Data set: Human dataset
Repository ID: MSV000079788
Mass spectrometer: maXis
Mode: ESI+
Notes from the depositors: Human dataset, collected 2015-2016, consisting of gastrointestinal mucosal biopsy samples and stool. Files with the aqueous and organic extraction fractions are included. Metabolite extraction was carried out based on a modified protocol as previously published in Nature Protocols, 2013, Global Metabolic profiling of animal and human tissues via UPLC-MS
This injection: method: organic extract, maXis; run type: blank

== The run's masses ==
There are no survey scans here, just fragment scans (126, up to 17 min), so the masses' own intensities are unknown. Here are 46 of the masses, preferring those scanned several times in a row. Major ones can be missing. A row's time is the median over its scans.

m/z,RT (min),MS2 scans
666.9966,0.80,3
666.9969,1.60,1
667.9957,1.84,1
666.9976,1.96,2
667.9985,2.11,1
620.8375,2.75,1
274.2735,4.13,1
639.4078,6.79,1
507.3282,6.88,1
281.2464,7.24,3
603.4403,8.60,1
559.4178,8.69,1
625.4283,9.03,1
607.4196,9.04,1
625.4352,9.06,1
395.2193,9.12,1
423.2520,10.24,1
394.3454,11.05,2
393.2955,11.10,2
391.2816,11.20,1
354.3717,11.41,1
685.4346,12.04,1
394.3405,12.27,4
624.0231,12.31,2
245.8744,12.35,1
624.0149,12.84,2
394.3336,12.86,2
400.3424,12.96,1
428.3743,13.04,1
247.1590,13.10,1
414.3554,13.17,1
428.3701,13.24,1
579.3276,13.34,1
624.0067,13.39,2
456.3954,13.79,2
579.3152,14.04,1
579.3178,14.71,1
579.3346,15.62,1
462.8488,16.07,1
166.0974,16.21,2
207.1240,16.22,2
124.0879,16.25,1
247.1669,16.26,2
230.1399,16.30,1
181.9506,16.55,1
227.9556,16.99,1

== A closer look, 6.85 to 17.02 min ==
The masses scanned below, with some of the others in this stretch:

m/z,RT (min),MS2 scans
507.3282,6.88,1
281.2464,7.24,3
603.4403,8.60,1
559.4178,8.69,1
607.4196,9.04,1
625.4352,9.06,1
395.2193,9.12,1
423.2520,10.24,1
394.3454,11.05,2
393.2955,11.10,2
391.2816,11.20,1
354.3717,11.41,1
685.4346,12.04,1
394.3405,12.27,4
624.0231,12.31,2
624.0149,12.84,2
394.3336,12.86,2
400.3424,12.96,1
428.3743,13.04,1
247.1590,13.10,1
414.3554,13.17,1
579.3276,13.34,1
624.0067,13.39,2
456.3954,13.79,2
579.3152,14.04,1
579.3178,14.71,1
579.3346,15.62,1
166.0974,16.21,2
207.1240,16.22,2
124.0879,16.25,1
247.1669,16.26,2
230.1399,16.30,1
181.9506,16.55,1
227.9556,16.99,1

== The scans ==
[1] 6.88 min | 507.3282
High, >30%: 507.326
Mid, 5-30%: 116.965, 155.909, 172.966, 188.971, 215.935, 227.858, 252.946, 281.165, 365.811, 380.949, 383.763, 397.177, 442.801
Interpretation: Best ion formula, uncertain: C27H48NaO7+. This ion alone may not settle the call.

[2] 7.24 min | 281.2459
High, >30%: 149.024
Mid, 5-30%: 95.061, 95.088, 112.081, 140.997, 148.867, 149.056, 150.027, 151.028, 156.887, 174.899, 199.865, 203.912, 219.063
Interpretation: Best ion formula, uncertain: C18H33O2+. This scan alone may not settle the call. Much of the strong signal is not assigned to this ion.

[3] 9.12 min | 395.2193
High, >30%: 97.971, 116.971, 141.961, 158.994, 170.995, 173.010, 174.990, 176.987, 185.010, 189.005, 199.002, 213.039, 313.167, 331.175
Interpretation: Likely metal adduct ion. This scan alone may not settle the call.

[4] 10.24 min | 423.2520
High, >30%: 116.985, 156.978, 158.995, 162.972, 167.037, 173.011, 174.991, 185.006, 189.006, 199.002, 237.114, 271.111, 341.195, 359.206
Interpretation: Unassigned.

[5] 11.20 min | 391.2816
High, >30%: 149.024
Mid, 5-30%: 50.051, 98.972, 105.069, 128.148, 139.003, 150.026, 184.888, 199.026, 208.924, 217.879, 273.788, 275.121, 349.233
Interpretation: Best ion formula, uncertain: C24H39O4+. Likely class: Benzene and substituted derivatives.

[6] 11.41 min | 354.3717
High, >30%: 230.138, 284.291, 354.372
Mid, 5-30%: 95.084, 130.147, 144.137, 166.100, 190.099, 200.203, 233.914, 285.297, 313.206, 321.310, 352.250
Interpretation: Ion formula C23H48NO+; adduct and structure open. This scan alone may not settle the call. Much of the strong signal is not assigned to this ion.

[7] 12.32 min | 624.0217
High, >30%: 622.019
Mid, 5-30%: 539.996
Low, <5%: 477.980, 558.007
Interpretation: Likely inorganic or metal-containing ion. This scan alone may not settle the call.

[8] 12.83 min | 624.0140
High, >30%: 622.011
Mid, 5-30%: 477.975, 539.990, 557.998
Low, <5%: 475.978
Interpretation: Likely inorganic or metal-containing ion.

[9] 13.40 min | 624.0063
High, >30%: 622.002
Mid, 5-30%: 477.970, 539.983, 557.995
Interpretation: Likely inorganic or metal-containing ion.

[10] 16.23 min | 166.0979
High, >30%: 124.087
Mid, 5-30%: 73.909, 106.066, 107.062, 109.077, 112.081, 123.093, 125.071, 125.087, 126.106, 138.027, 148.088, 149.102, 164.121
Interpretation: Precursor loses H2O to 148.088, C2H2O to 124.087, HNCO to 123.093. Likely formula C8H11N3O ([M+H]+, ion C8H12N3O+). This scan alone may not settle the call.

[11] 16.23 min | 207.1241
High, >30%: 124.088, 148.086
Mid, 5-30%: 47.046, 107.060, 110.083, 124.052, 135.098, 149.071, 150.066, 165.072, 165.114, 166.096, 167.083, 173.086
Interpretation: Precursor loses C2H2O to 165.114. Best ion formula, uncertain: C10H15N4O+. This scan alone may not settle the call.

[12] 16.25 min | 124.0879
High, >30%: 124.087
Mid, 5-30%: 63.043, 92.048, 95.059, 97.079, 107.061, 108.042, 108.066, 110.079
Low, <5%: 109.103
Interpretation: Precursor loses NH3 to 107.061.

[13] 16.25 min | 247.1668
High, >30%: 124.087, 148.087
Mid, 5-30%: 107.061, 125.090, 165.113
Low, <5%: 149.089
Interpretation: Best ion formula, uncertain: C12H19N6+.

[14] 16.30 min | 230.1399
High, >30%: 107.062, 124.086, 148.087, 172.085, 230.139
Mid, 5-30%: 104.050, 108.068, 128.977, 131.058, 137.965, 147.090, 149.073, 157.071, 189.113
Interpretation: Ion formula C12H16N5+; adduct and structure open. This scan alone may not settle the call.

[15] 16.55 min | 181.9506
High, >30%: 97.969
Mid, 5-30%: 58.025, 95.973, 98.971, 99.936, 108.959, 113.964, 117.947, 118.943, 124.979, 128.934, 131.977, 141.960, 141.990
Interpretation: Likely inorganic or metal-containing ion.

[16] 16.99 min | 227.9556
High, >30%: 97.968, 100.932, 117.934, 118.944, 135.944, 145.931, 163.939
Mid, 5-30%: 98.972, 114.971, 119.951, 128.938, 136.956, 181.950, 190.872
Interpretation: Precursor loses CH2O2 to 181.950, CH2O2 + H2O to 163.939.

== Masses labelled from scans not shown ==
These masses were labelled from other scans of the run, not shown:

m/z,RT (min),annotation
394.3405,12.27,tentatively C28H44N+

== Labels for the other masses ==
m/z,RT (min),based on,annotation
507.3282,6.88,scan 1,tentatively C27H48NaO7+
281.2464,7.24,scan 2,tentatively C18H33O2+ (the spectrum may be mixed)
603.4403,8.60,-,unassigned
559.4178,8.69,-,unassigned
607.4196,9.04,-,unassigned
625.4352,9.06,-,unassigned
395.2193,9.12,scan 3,probably a metal adduct ion
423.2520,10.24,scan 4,unassigned
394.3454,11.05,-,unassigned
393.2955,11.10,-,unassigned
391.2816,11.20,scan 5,tentatively C24H39O4+
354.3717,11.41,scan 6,probably C23H48NO+ (the spectrum may be mixed)
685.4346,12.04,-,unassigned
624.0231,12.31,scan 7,probably an inorganic or metal-containing ion
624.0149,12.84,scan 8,probably an inorganic or metal-containing ion
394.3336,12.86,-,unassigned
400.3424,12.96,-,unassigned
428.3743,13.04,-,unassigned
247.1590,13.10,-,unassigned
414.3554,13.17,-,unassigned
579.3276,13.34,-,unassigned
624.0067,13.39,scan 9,probably an inorganic or metal-containing ion
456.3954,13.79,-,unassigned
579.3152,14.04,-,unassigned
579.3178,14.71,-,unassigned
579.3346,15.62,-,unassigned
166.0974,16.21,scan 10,probably C8H11N3O [M+H]+
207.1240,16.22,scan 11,tentatively C10H15N4O+
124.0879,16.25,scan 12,unassigned
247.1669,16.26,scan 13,tentatively C12H19N6+
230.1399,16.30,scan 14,probably C12H16N5+
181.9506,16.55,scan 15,probably an inorganic or metal-containing ion
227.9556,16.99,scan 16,unassigned